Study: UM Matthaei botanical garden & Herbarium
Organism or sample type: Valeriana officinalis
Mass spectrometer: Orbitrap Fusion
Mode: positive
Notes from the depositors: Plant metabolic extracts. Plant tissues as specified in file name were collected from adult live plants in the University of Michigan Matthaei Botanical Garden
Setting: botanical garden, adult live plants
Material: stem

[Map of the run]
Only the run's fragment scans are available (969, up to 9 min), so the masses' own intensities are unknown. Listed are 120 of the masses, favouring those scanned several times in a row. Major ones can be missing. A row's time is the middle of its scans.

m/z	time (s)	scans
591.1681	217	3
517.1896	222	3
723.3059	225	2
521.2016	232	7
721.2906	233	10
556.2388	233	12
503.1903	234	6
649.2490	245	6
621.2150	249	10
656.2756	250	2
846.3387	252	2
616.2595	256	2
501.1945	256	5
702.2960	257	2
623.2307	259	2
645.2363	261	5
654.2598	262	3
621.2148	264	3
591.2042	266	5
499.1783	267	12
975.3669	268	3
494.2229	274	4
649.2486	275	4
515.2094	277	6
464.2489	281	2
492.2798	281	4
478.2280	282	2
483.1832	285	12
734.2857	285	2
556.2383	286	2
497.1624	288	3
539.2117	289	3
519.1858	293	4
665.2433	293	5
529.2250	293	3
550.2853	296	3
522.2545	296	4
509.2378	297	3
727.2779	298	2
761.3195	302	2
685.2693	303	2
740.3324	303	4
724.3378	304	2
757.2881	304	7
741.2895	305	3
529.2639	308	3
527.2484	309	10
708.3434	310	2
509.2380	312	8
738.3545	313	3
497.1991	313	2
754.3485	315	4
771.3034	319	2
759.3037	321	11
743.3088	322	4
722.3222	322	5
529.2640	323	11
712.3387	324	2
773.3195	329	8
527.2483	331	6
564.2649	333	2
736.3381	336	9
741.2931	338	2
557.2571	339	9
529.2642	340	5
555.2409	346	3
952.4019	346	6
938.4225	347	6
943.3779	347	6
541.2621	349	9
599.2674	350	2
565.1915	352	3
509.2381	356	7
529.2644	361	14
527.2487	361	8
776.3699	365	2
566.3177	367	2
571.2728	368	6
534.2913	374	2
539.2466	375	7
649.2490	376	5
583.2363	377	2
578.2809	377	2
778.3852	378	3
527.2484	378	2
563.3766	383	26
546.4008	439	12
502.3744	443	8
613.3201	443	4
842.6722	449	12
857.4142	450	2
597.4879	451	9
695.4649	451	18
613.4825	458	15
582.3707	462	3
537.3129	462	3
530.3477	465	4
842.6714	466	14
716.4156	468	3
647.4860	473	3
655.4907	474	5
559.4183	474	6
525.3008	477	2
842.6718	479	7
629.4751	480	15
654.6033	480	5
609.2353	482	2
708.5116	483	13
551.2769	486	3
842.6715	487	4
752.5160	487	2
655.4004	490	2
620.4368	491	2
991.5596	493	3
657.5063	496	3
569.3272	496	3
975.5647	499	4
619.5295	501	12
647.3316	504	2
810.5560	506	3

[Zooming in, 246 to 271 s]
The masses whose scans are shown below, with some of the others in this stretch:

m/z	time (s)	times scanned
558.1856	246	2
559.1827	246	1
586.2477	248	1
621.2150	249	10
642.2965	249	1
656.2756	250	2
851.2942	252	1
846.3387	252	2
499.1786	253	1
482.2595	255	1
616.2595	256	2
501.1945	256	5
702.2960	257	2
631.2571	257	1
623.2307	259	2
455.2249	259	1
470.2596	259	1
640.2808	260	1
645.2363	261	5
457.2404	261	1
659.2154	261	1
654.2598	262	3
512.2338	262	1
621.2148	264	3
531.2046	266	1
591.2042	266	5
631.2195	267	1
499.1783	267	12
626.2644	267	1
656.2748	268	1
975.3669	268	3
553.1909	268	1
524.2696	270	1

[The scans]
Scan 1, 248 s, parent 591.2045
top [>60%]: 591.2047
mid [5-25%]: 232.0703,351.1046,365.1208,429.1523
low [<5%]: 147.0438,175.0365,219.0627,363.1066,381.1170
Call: [M+Na]+ of C27H36O13; a weak lead is Citrusin B, COc1cc(C(O)C(CO)Oc2c(OC)cc(C=CCO)cc2OC)ccc1OC1OC(CO)C(O)C(O)C1O or something close to it. Confidence 0.61. Class: Lignan glycosides.
Fragment ions: 147.0438: C9H7O2+; 175.0365: C8H8NaO3+; 219.0627: C10H12NaO4+; 232.0703: C11H13NaO4+•; 351.1046: C15H20NaO8+; 365.1208: C16H22NaO8+; 429.1523: C21H26NaO8+; 591.2047: C27H36NaO13+ (precursor)

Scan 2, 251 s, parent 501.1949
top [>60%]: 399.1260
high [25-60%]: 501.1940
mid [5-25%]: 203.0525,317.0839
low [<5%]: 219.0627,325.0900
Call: Likely formula C21H34O12 ([M+Na]+, ion C21H34NaO12+). Confidence 1.00. Class: Prenol lipids.
Fragment ions: 203.0525: C6H12NaO6+; 219.0627: C10H12NaO4+; 317.0839: C11H18NaO9+; 399.1260: C16H24NaO10+; 501.1940: C21H34NaO12+ (precursor)
Ranked candidates for C21H34O12 [M+Na]+: Kanokoside B, CC(C)CC(=O)OC1OC=C(COC2OC(CO)C(O)C(O)C2O)C2CC(O)C(O)(CO)C12: 0.13; not listed: 0.87

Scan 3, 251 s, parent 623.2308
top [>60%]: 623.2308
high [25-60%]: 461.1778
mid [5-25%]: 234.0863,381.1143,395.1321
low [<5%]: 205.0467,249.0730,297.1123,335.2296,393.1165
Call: Likely formula C28H40O14 ([M+Na]+, ion C28H40NaO14+). Confidence 0.97. Class: Lignan glycosides.
Fragment ions: 205.0467: C9H10NaO4+; 234.0863: C11H15NaO4+•; 249.0730: C11H14NaO5+; 297.1123: C18H17O4+; 381.1143: C16H22NaO9+; 461.1778: C22H30NaO9+; 623.2308: C28H40NaO14+ (precursor)
Ranked candidates for C28H40O14 [M+Na]+: COc1cc(CCCO)cc(OC)c1OC(CO)C(O)c1cc(OC)c(OC2OC(CO)C(O)C(O)C2O)c(OC)c1 (in silico): 0.16; not listed: 0.84

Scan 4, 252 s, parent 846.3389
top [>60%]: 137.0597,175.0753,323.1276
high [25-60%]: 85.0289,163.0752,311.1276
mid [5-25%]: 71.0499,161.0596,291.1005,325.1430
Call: Likely formula C38H52O20 ([M+NH4]+, ion C38H56NO20+). Confidence 0.94.
Fragment ions: 71.0499: C4H7O+; 85.0289: C4H5O2+; 137.0597: C8H9O2+; 161.0596: C10H9O2+; 163.0752: C10H11O2+; 175.0753: C11H11O2+; 291.1005: C19H15O3+; 311.1276: C19H19O4+; 323.1276: C20H19O4+; 325.1430: C20H21O4+

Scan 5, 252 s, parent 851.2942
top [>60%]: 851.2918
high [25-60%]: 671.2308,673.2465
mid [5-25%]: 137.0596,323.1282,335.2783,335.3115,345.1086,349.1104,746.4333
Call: Appears at about the same time as scan 4, and the two masses fit one molecule, C38H52O20, as [M+NH4]+ there and [M+Na]+ here. That would make the ion C38H52NaO20+.
Fragment ions: 137.0596: C8H9O2+; 323.1282: C20H19O4+; 335.2783: C18H39O5+; 345.1086: C20H18NaO4+; 349.1104: C12H22NaO10+; 671.2308: C32H40NaO14+; 851.2918: C38H52NaO20+ (precursor)

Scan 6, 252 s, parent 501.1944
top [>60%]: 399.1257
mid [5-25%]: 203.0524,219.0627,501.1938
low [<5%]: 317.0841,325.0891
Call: Likely formula C21H34O12 ([M+Na]+, ion C21H34NaO12+). Confidence 1.00. Class: Prenol lipids.
Fragment ions: 203.0524: C6H12NaO6+; 219.0627: C10H12NaO4+; 399.1257: C16H24NaO10+; 501.1938: C21H34NaO12+ (precursor)
Ranked candidates for C21H34O12 [M+Na]+: Kanokoside B, CC(C)CC(=O)OC1OC=C(COC2OC(CO)C(O)C(O)C2O)C2CC(O)C(O)(CO)C12: 0.13; not listed: 0.87

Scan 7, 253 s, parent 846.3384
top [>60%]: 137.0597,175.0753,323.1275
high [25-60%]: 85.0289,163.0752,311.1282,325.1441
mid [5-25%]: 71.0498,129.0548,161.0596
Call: Likely formula C38H52O20 ([M+NH4]+, ion C38H56NO20+). Confidence 0.93.
Fragment ions: 71.0498: C4H7O+; 85.0289: C4H5O2+; 129.0548: C6H9O3+; 137.0597: C8H9O2+; 161.0596: C10H9O2+; 163.0752: C10H11O2+; 175.0753: C11H11O2+; 311.1282: C19H19O4+; 323.1275: C20H19O4+; 325.1441: C20H21O4+

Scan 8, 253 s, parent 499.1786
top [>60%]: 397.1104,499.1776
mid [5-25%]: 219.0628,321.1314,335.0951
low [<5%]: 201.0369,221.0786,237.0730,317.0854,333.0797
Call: Likely formula C21H32O12 ([M+Na]+, ion C21H32NaO12+). Confidence 0.99. Class: Prenol lipids.
Fragment ions: 201.0369: C6H10NaO6+; 219.0628: C10H12NaO4+; 237.0730: C10H14NaO5+; 321.1314: C15H22NaO6+; 335.0951: C11H20NaO10+; 397.1104: C16H22NaO10+; 499.1776: C21H32NaO12+ (precursor)
Ranked candidates for C21H32O12 [M+Na]+: CC(C)CC(=O)OC1OC=C(COC2OC(CO)C(O)C(=O)C2O)C2CC(O)C(O)(CO)C12 (in silico): 0.08; Kanokoside A, CC(C)CC(=O)OC1OC=C(COC2OC(CO)C(O)C(O)C2O)C2C3OC3C(O)(CO)C12: 0.03; not listed: 0.89

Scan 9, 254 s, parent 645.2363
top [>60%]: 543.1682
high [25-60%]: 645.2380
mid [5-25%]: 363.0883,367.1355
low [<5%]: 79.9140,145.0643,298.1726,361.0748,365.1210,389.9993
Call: Likely formula C27H42O16 ([M+Na]+, ion C27H42NaO16+). Confidence 0.97. Class: Prenol lipids.
Fragment ions: 361.0748: C12H18NaO11+; 363.0883: C12H20NaO11+; 367.1355: C16H24NaO8+; 543.1682: C22H32NaO14+; 645.2380: C27H42NaO16+ (precursor)
Ranked candidates for C27H42O16 [M+Na]+: CC(C)CC(=O)OC1OC=C(COC2OC(COC3OC(CO)C(O)C(O)C3O)C(O)C(O)C2=O)C2CC(O)C(CO)C12 (in silico): 0.12; CC(C)CC(=O)OC1OC=C(COC2OC(CO)C(O)C(=O)C2OC2OC(CO)C(O)C(O)C2O)C2CC(O)C(CO)C12 (in silico): 0.04; not listed: 0.84

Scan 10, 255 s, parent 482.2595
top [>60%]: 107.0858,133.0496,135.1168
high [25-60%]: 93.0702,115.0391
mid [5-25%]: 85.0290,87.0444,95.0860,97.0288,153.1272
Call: Likely formula C21H36O11 ([M+NH4]+, ion C21H40NO11+). Confidence 0.97. Class: Prenol lipids.
Fragment ions: 85.0290: C4H5O2+; 87.0444: C4H7O2+; 93.0702: C7H9+; 95.0860: C7H11+; 97.0288: C5H5O2+; 107.0858: C8H11+; 115.0391: C5H7O3+; 133.0496: C5H9O4+; 135.1168: C10H15+; 153.1272: C10H17O+

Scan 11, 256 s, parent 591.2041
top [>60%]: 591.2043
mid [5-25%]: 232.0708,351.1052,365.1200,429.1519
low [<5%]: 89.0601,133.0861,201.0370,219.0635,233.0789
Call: [M+Na]+ of C27H36O13; a weak lead is Citrusin B, COc1cc(C(O)C(CO)Oc2c(OC)cc(C=CCO)cc2OC)ccc1OC1OC(CO)C(O)C(O)C1O or something close to it. Confidence 0.57. Class: Lignan glycosides.
Fragment ions: 89.0601: C4H9O2+; 133.0861: C6H13O3+; 201.0370: C6H10NaO6+; 219.0635: C10H12NaO4+; 232.0708: C11H13NaO4+•; 233.0789: C11H14NaO4+; 351.1052: C15H20NaO8+; 365.1200: C16H22NaO8+; 429.1519: C21H26NaO8+; 591.2043: C27H36NaO13+ (precursor)

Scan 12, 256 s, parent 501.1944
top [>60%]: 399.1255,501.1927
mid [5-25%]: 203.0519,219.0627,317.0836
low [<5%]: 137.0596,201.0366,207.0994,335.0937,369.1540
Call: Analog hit: a known compound | CC(=O)OCC1(O)C(O)CC2C(COC3OC(CO)C(O)C(O)C3O)=COC(OC(=O)CC(C)C)C21 | [M+Na]+ | delta -42.0106 | -C2H2O. So [M+Na]+ of C21H34O12. The formula is firmer than the structure.
Fragment ions: 137.0596: C8H9O2+; 201.0366: C6H10NaO6+; 203.0519: C6H12NaO6+; 219.0627: C10H12NaO4+; 399.1255: C16H24NaO10+; 501.1927: C21H34NaO12+ (precursor)

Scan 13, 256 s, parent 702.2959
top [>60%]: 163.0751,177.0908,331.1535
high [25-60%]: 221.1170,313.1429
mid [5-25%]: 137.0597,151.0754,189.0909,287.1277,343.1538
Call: Likely formula C32H44O16 ([M+NH4]+, ion C32H48NO16+). Confidence 0.99. Class: 2-arylbenzofuran flavonoids.
Fragment ions: 137.0597: C8H9O2+; 151.0754: C9H11O2+; 163.0751: C10H11O2+; 177.0908: C11H13O2+; 189.0909: C12H13O2+; 221.1170: C13H17O3+; 287.1277: C17H19O4+; 313.1429: C19H21O4+; 331.1535: C19H23O5+; 343.1538: C20H23O5+

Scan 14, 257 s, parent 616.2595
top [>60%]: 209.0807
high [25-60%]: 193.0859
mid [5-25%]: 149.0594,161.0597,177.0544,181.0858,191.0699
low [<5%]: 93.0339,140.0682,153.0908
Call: [M+NH4]+ of C28H38O14; a weak lead is COc1cc(C=CCO)cc(OC)c1OC(CO)C(O)c1cc(OC)c(OC2OC(CO)C(O)C(O)C2O)c(OC)c1 or something close to it. Confidence 0.52. Class: Lignan glycosides.
Fragment ions: 149.0594: C9H9O2+; 153.0908: C9H13O2+; 161.0597: C10H9O2+; 177.0544: C10H9O3+; 181.0858: C10H13O3+; 191.0699: C11H11O3+; 193.0859: C11H13O3+; 209.0807: C11H13O4+
Ranked candidates for C28H38O14 [M+NH4]+: COc1cc(C=CCO)cc(OC)c1OC(CO)C(O)c1cc(OC)c(OC2OC(CO)C(O)C(O)C2O)c(OC)c1: 0.11; COc1cc(C(O)C(COC2OC(CO)C(O)C(O)C2O)Oc2c(OC)cc(C=CCO)cc2OC)cc(OC)c1O: 0.09; COc1cc(C(O)C(CO)Oc2c(OC)cc(C=CCOC3OC(CO)C(O)C(O)C3O)cc2OC)cc(OC)c1O: 0.04; COc1cc(C(O)C(COC2C(O)OC(CO)C(O)C2O)Oc2c(OC)cc(C=CCO)cc2OC)cc(OC)c1O: 0.03; not listed: 0.73

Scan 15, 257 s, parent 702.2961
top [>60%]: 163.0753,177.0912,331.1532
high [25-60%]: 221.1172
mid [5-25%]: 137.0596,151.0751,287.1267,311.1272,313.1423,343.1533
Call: Likely formula C32H44O16 ([M+NH4]+, ion C32H48NO16+). Confidence 0.99. Class: 2-arylbenzofuran flavonoids.
Fragment ions: 137.0596: C8H9O2+; 151.0751: C9H11O2+; 163.0753: C10H11O2+; 177.0912: C11H13O2+; 221.1172: C13H17O3+; 287.1267: C17H19O4+; 311.1272: C19H19O4+; 313.1423: C19H21O4+; 331.1532: C19H23O5+; 343.1533: C20H23O5+

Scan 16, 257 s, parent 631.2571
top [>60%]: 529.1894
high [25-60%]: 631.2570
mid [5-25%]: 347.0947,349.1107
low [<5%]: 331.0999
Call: Likely formula C27H44O15 ([M+Na]+, ion C27H44NaO15+). Confidence 0.99. Class: Prenol lipids.
Fragment ions: 347.0947: C12H20NaO10+; 349.1107: C12H22NaO10+; 631.2570: C27H44NaO15+ (precursor)

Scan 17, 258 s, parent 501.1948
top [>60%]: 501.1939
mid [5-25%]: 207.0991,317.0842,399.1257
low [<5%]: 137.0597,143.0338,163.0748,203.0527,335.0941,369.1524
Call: Likely formula C21H34O12 ([M+Na]+, ion C21H34NaO12+). Confidence 0.96. Class: Prenol lipids.
Fragment ions: 137.0597: C8H9O2+; 203.0527: C6H12NaO6+; 207.0991: C10H16NaO3+; 317.0842: C11H18NaO9+; 335.0941: C11H20NaO10+; 369.1524: C16H26NaO8+; 399.1257: C16H24NaO10+; 501.1939: C21H34NaO12+ (precursor)
Ranked candidates for C21H34O12 [M+Na]+: Kanokoside B, CC(C)CC(=O)OC1OC=C(COC2OC(CO)C(O)C(O)C2O)C2CC(O)C(O)(CO)C12: 0.13; not listed: 0.87

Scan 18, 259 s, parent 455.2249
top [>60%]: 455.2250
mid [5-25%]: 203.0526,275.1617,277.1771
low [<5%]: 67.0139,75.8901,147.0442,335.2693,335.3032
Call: Likely formula C21H36O9 ([M+Na]+, ion C21H36NaO9+). Confidence 0.97.
Fragment ions: 147.0442: C9H7O2+; 203.0526: C6H12NaO6+; 275.1617: C15H24NaO3+; 277.1771: C15H26NaO3+; 455.2250: C21H36NaO9+ (precursor)

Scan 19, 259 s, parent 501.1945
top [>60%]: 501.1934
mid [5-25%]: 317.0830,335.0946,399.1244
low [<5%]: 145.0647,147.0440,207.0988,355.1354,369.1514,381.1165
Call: Tentative composition C21H34NaO12+. Confidence 0.84.
Fragment ions: 145.0647: C10H9O+; 147.0440: C9H7O2+; 207.0988: C10H16NaO3+; 317.0830: C11H18NaO9+; 335.0946: C11H20NaO10+; 355.1354: C15H24NaO8+; 369.1514: C16H26NaO8+; 501.1934: C21H34NaO12+ (precursor)
Ranked candidates for C21H34O12 [M+Na]+: CC(C)(O)C1CC=C(C(=O)OC2OC(COC3OCC(O)C(O)C3O)C(O)C(O)C2O)CC1: 0.12; not listed: 0.88

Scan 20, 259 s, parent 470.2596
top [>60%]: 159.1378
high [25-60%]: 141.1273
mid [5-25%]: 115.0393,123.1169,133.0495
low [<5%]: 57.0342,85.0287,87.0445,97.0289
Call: Likely formula C20H36O11 ([M+NH4]+, ion C20H40NO11+). Confidence 0.99. Class: Fatty Acyls.
Fragment ions: 115.0393: C5H7O3+; 123.1169: C9H15+; 133.0495: C5H9O4+; 141.1273: C9H17O+; 159.1378: C9H19O2+

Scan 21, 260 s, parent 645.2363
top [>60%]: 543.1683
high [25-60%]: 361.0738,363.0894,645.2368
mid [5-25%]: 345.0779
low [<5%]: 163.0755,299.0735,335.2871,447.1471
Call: Likely formula C27H42O16 ([M+Na]+, ion C27H42NaO16+). Confidence 0.99. Class: Prenol lipids.
Fragment ions: 163.0755: C10H11O2+; 345.0779: C12H18NaO10+; 361.0738: C12H18NaO11+; 363.0894: C12H20NaO11+; 543.1683: C22H32NaO14+; 645.2368: C27H42NaO16+ (precursor)
Ranked candidates for C27H42O16 [M+Na]+: CC(C)CC(=O)OC1OC=C(COC2OC(COC3OC(CO)C(O)C(O)C3O)C(O)C(O)C2=O)C2CC(O)C(CO)C12 (in silico): 0.12; CC(C)CC(=O)OC1OC=C(COC2OC(CO)C(O)C(=O)C2OC2OC(CO)C(O)C(O)C2O)C2CC(O)C(CO)C12 (in silico): 0.04; not listed: 0.84

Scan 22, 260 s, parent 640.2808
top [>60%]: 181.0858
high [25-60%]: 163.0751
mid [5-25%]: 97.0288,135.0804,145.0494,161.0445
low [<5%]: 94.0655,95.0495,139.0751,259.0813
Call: Comes out with scan 9, and the two masses fit one molecule, C27H42O16, as [M+Na]+ there and [M+NH4]+ here. The ion is then C27H46NO16+.
Fragment ions: 97.0288: C5H5O2+; 135.0804: C9H11O+; 145.0494: C6H9O4+; 161.0445: C6H9O5+; 163.0751: C10H11O2+; 181.0858: C10H13O3+

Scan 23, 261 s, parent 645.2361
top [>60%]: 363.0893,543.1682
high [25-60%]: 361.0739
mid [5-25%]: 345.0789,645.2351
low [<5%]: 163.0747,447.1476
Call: Likely formula C27H42O16 ([M+Na]+, ion C27H42NaO16+). Confidence 0.99. Class: Prenol lipids.
Fragment ions: 345.0789: C12H18NaO10+; 361.0739: C12H18NaO11+; 363.0893: C12H20NaO11+; 543.1682: C22H32NaO14+; 645.2351: C27H42NaO16+ (precursor)
Ranked candidates for C27H42O16 [M+Na]+: CC(C)CC(=O)OC1OC=C(COC2OC(COC3OC(CO)C(O)C(O)C3O)C(O)C(O)C2=O)C2CC(O)C(CO)C12 (in silico): 0.12; CC(C)CC(=O)OC1OC=C(COC2OC(CO)C(O)C(=O)C2OC2OC(CO)C(O)C(O)C2O)C2CC(O)C(CO)C12 (in silico): 0.04; not listed: 0.84

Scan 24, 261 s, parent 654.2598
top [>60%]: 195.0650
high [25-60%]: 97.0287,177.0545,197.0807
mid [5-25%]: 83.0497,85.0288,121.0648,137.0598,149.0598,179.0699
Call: Likely formula C27H40O17 ([M+NH4]+, ion C27H44NO17+). Confidence 0.96. Class: Organooxygen compounds.
Fragment ions: 83.0497: C5H7O+; 85.0288: C4H5O2+; 97.0287: C5H5O2+; 121.0648: C8H9O+; 137.0598: C8H9O2+; 149.0598: C9H9O2+; 177.0545: C10H9O3+; 179.0699: C10H11O3+; 195.0650: C10H11O4+; 197.0807: C10H13O4+

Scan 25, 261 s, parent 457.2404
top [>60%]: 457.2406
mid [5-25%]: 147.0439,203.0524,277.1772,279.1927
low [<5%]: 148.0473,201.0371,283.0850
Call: Likely formula C21H38O9 ([M+Na]+, ion C21H38NaO9+). Confidence 0.98.
Fragment ions: 147.0439: C9H7O2+; 201.0371: C6H10NaO6+; 203.0524: C6H12NaO6+; 277.1772: C15H26NaO3+; 279.1927: C15H28NaO3+; 457.2406: C21H38NaO9+ (precursor)

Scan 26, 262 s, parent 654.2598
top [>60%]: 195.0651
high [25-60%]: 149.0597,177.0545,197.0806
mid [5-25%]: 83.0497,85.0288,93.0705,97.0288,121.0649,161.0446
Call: Likely formula C27H40O17 ([M+NH4]+, ion C27H44NO17+). Confidence 0.97. Class: Organooxygen compounds.
Fragment ions: 83.0497: C5H7O+; 85.0288: C4H5O2+; 93.0705: C7H9+; 97.0288: C5H5O2+; 121.0649: C8H9O+; 149.0597: C9H9O2+; 161.0446: C6H9O5+; 177.0545: C10H9O3+; 195.0651: C10H11O4+; 197.0806: C10H13O4+

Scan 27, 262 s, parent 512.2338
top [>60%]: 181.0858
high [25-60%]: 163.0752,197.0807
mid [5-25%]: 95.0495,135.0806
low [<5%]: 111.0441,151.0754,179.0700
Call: Likely formula C21H34O13 ([M+NH4]+, ion C21H38NO13+). A better scan would help confirm this. Confidence 0.92.
Fragment ions: 95.0495: C6H7O+; 135.0806: C9H11O+; 163.0752: C10H11O2+; 181.0858: C10H13O3+; 197.0807: C10H13O4+

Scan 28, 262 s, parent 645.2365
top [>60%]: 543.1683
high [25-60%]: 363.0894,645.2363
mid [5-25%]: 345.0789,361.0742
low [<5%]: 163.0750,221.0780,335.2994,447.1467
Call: Likely formula C27H42O16 ([M+Na]+, ion C27H42NaO16+). Confidence 0.99. Class: Prenol lipids.
Fragment ions: 345.0789: C12H18NaO10+; 361.0742: C12H18NaO11+; 363.0894: C12H20NaO11+; 447.1467: C17H28NaO12+; 543.1683: C22H32NaO14+; 645.2363: C27H42NaO16+ (precursor)
Ranked candidates for C27H42O16 [M+Na]+: CC(C)CC(=O)OC1OC=C(COC2OC(COC3OC(CO)C(O)C(O)C3O)C(O)C(O)C2=O)C2CC(O)C(CO)C12 (in silico): 0.12; CC(C)CC(=O)OC1OC=C(COC2OC(CO)C(O)C(=O)C2OC2OC(CO)C(O)C(O)C2O)C2CC(O)C(CO)C12 (in silico): 0.04; not listed: 0.84

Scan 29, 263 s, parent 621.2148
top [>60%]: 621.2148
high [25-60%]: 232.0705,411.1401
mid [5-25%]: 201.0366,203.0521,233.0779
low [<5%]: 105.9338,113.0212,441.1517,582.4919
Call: Likely formula C28H38O14 ([M+Na]+, ion C28H38NaO14+). Confidence 0.99.
Fragment ions: 113.0212: C3H6NaO3+; 201.0366: C6H10NaO6+; 203.0521: C6H12NaO6+; 232.0705: C11H13NaO4+•; 233.0779: C11H14NaO4+; 411.1401: C21H24NaO7+; 441.1517: C22H26NaO8+; 621.2148: C28H38NaO14+ (precursor)
Ranked candidates for C28H38O14 [M+Na]+: COc1cc(C(OC2OC(CO)C(O)C(O)C2O)C(CO)Oc2c(OC)cc(C=CCO)cc2OC)cc(OC)c1O: 0.49; COc1cc(C(O)C(COC2OC(CO)C(O)C(O)C2O)Oc2c(OC)cc(CC=CO)cc2OC)cc(OC)c1O: 0.10; COc1cc(C(O)C(COC2C(O)OC(CO)C(O)C2O)Oc2c(OC)cc(C=CCO)cc2OC)cc(OC)c1O: 0.04; not listed: 0.37

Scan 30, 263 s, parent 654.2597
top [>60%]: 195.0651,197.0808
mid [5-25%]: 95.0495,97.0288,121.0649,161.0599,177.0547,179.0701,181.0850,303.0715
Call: Likely formula C27H40O17 ([M+NH4]+, ion C27H44NO17+). Confidence 0.95. Class: Organooxygen compounds.
Fragment ions: 95.0495: C6H7O+; 97.0288: C5H5O2+; 121.0649: C8H9O+; 161.0599: C10H9O2+; 177.0547: C10H9O3+; 179.0701: C10H11O3+; 195.0651: C10H11O4+; 197.0808: C10H13O4+; 303.0715: C12H15O9+

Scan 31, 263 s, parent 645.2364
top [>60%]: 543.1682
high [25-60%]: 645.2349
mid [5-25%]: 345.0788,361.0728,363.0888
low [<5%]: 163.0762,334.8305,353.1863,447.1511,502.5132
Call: Likely formula C27H42O16 ([M+Na]+, ion C27H42NaO16+). Confidence 0.99. Class: Prenol lipids.
Fragment ions: 345.0788: C12H18NaO10+; 361.0728: C12H18NaO11+; 363.0888: C12H20NaO11+; 543.1682: C22H32NaO14+; 645.2349: C27H42NaO16+ (precursor)
Ranked candidates for C27H42O16 [M+Na]+: CC(C)CC(=O)OC1OC=C(COC2OC(COC3OC(CO)C(O)C(O)C3O)C(O)C(O)C2=O)C2CC(O)C(CO)C12 (in silico): 0.12; CC(C)CC(=O)OC1OC=C(COC2OC(CO)C(O)C(=O)C2OC2OC(CO)C(O)C(O)C2O)C2CC(O)C(CO)C12 (in silico): 0.04; not listed: 0.84

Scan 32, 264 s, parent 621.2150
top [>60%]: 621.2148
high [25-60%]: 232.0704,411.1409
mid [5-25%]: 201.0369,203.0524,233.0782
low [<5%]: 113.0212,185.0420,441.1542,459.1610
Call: Likely formula C28H38O14 ([M+Na]+, ion C28H38NaO14+). Confidence 1.00.
Fragment ions: 113.0212: C3H6NaO3+; 185.0420: C6H10NaO5+; 201.0369: C6H10NaO6+; 203.0524: C6H12NaO6+; 232.0704: C11H13NaO4+•; 233.0782: C11H14NaO4+; 411.1409: C21H24NaO7+; 441.1542: C22H26NaO8+; 621.2148: C28H38NaO14+ (precursor)
Ranked candidates for C28H38O14 [M+Na]+: COc1cc(C(OC2OC(CO)C(O)C(O)C2O)C(CO)Oc2c(OC)cc(C=CCO)cc2OC)cc(OC)c1O: 0.49; COc1cc(C(O)C(COC2OC(CO)C(O)C(O)C2O)Oc2c(OC)cc(CC=CO)cc2OC)cc(OC)c1O: 0.10; COc1cc(C(O)C(COC2C(O)OC(CO)C(O)C2O)Oc2c(OC)cc(C=CCO)cc2OC)cc(OC)c1O: 0.04; not listed: 0.37

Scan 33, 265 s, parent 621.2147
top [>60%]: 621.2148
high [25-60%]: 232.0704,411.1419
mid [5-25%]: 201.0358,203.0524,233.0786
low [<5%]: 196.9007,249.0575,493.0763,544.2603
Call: Likely formula C28H38O14 ([M+Na]+, ion C28H38NaO14+). Confidence 0.97.
Fragment ions: 203.0524: C6H12NaO6+; 232.0704: C11H13NaO4+•; 233.0786: C11H14NaO4+; 249.0575: C7H14NaO8+; 411.1419: C21H24NaO7+; 621.2148: C28H38NaO14+ (precursor)
Ranked candidates for C28H38O14 [M+Na]+: COc1cc(C(OC2OC(CO)C(O)C(O)C2O)C(CO)Oc2c(OC)cc(C=CCO)cc2OC)cc(OC)c1O: 0.49; COc1cc(C(O)C(COC2OC(CO)C(O)C(O)C2O)Oc2c(OC)cc(CC=CO)cc2OC)cc(OC)c1O: 0.10; COc1cc(C(O)C(COC2C(O)OC(CO)C(O)C2O)Oc2c(OC)cc(C=CCO)cc2OC)cc(OC)c1O: 0.04; not listed: 0.37

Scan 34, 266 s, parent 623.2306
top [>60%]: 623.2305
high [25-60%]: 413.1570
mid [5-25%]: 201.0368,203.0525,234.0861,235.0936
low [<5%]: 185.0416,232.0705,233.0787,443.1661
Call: Likely formula C28H40O14 ([M+Na]+, ion C28H40NaO14+). Confidence 0.99. Class: Lignan glycosides.
Fragment ions: 185.0416: C6H10NaO5+; 201.0368: C6H10NaO6+; 203.0525: C6H12NaO6+; 232.0705: C11H13NaO4+•; 233.0787: C11H14NaO4+; 234.0861: C11H15NaO4+•; 235.0936: C11H16NaO4+; 413.1570: C21H26NaO7+; 443.1661: C22H28NaO8+; 623.2305: C28H40NaO14+ (precursor)
Ranked candidates for C28H40O14 [M+Na]+: COc1cc(C(OC2OC(CO)C(O)C(O)C2O)C(CO)Oc2c(OC)cc(CCCO)cc2OC)cc(OC)c1O (in silico): 0.19; not listed: 0.81

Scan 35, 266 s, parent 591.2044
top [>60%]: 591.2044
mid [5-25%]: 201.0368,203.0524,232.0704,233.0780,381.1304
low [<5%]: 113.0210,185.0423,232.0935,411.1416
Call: Likely formula C27H36O13 ([M+Na]+, ion C27H36NaO13+). Confidence 0.96.
Fragment ions: 113.0210: C3H6NaO3+; 185.0423: C6H10NaO5+; 201.0368: C6H10NaO6+; 203.0524: C6H12NaO6+; 232.0704: C11H13NaO4+•; 233.0780: C11H14NaO4+; 381.1304: C20H22NaO6+; 411.1416: C21H24NaO7+; 591.2044: C27H36NaO13+ (precursor)
Ranked candidates for C27H36O13 [M+Na]+: Guaiacylglycerol beta-sinapyl ether 7-O-glucoside, COc1cc(C(OC2OC(CO)C(O)C(O)C2O)C(CO)Oc2c(OC)cc(C=CCO)cc2OC)ccc1O: 0.46; COc1cc(C=CCO)ccc1OC(CO)C(OC1OC(CO)C(O)C(O)C1O)c1cc(OC)c(O)c(OC)c1: 0.13; Citrusin B, COc1cc(C(O)C(CO)Oc2c(OC)cc(C=CCO)cc2OC)ccc1OC1OC(CO)C(O)C(O)C1O: 0.06; not listed: 0.35

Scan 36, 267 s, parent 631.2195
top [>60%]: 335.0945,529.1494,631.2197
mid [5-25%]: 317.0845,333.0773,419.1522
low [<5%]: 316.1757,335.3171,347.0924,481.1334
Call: Ion formula C26H40NaO16+; adduct and structure open. Confidence 0.91.
Fragment ions: 317.0845: C11H18NaO9+; 333.0773: C20H13O5+; 335.0945: C11H20NaO10+; 419.1522: C16H28NaO11+; 631.2197: C26H40NaO16+ (precursor)

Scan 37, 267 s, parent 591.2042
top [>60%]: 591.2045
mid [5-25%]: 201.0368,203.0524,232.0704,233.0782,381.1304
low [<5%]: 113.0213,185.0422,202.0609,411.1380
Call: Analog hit: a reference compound | COc1ccc(C(OC2OC(CO)C(O)C(O)C2O)C(CO)Oc2ccc(C=CCO)cc2OC)cc1O | [M+Na]+ | delta +30.0106 | +CH2O. Formula C27H36O13, [M+Na]+. The formula is firmer than the structure.
Fragment ions: 113.0213: C3H6NaO3+; 185.0422: C6H10NaO5+; 201.0368: C6H10NaO6+; 203.0524: C6H12NaO6+; 232.0704: C11H13NaO4+•; 381.1304: C20H22NaO6+; 591.2045: C27H36NaO13+ (precursor)

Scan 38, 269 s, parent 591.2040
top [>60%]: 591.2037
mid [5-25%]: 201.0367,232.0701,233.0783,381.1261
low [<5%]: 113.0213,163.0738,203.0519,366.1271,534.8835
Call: Likely formula C27H36O13 ([M+Na]+, ion C27H36NaO13+). Confidence 0.92.
Fragment ions: 113.0213: C3H6NaO3+; 163.0738: C8H12NaO2+; 201.0367: C6H10NaO6+; 203.0519: C6H12NaO6+; 232.0701: C11H13NaO4+•; 233.0783: C11H14NaO4+; 366.1271: C16H23NaO8+•; 591.2037: C27H36NaO13+ (precursor)
Ranked candidates for C27H36O13 [M+Na]+: Guaiacylglycerol beta-sinapyl ether 7-O-glucoside, COc1cc(C(OC2OC(CO)C(O)C(O)C2O)C(CO)Oc2c(OC)cc(C=CCO)cc2OC)ccc1O: 0.46; COc1cc(C=CCO)ccc1OC(CO)C(OC1OC(CO)C(O)C(O)C1O)c1cc(OC)c(O)c(OC)c1: 0.13; Citrusin B, COc1cc(C(O)C(CO)Oc2c(OC)cc(C=CCO)cc2OC)ccc1OC1OC(CO)C(O)C(O)C1O: 0.06; not listed: 0.35

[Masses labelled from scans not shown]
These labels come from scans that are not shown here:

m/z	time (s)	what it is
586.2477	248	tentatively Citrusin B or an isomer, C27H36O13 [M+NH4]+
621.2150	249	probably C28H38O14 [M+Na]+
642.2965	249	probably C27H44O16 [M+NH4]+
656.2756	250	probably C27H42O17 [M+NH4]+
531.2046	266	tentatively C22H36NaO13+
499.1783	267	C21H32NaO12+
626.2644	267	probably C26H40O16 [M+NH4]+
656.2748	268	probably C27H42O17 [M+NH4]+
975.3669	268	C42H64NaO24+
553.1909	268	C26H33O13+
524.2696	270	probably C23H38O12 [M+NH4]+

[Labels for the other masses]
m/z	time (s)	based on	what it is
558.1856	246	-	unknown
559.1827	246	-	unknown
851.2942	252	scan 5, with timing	probably [M+Na]+ of the molecule that gives 846.3387 (C38H52O20)
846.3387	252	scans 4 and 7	probably C38H52O20 [M+NH4]+
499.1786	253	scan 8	probably C21H32O12 [M+Na]+
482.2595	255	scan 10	probably C21H36O11 [M+NH4]+
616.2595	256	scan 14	tentatively COc1cc(C=CCO)cc(OC)c1OC(CO)C(O)c1cc(OC)c(OC2OC(CO)C(O)C(O)C2O)c(OC)c1 or an isomer, C28H38O14 [M+NH4]+
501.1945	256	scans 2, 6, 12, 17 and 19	probably C21H34O12 [M+Na]+
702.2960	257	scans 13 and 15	probably C32H44O16 [M+NH4]+
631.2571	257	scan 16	probably C27H44O15 [M+Na]+
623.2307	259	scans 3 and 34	probably C28H40O14 [M+Na]+
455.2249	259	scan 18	probably C21H36O9 [M+Na]+
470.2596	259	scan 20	probably C20H36O11 [M+NH4]+
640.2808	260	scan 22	probably C27H42O16 [M+NH4]+
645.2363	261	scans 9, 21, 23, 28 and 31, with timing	probably [M+Na]+ of the molecule that gives 640.2808 (C27H42O16)
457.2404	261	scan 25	probably C21H38O9 [M+Na]+
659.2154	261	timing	probably [M+Na]+ of the molecule that gives 654.2598 (C27H40O17)
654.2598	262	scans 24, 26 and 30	probably C27H40O17 [M+NH4]+
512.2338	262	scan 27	probably C21H34O13 [M+NH4]+
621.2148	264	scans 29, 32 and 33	probably C28H38O14 [M+Na]+
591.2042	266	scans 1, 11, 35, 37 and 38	tentatively Citrusin B or an isomer, C27H36O13 [M+Na]+
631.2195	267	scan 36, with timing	probably [M+Na]+ of the molecule that gives 626.2644 (C26H40O16)

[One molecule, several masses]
- At 252 s, 2 masses probably come from one molecule, C38H52O20: 846.3387 [M+NH4]+ and 851.2942 [M+Na]+.
- At 260 s, 2 masses probably come from one molecule, C27H42O16: 640.2808 [M+NH4]+ and 645.2363 [M+Na]+.
- At 262 s, 2 masses probably come from one molecule, C27H40O17: 654.2598 [M+NH4]+ and 659.2154 [M+Na]+.
- At 267 s, 2 masses probably come from one molecule, C26H40O16: 626.2644 [M+NH4]+ and 631.2195 [M+Na]+.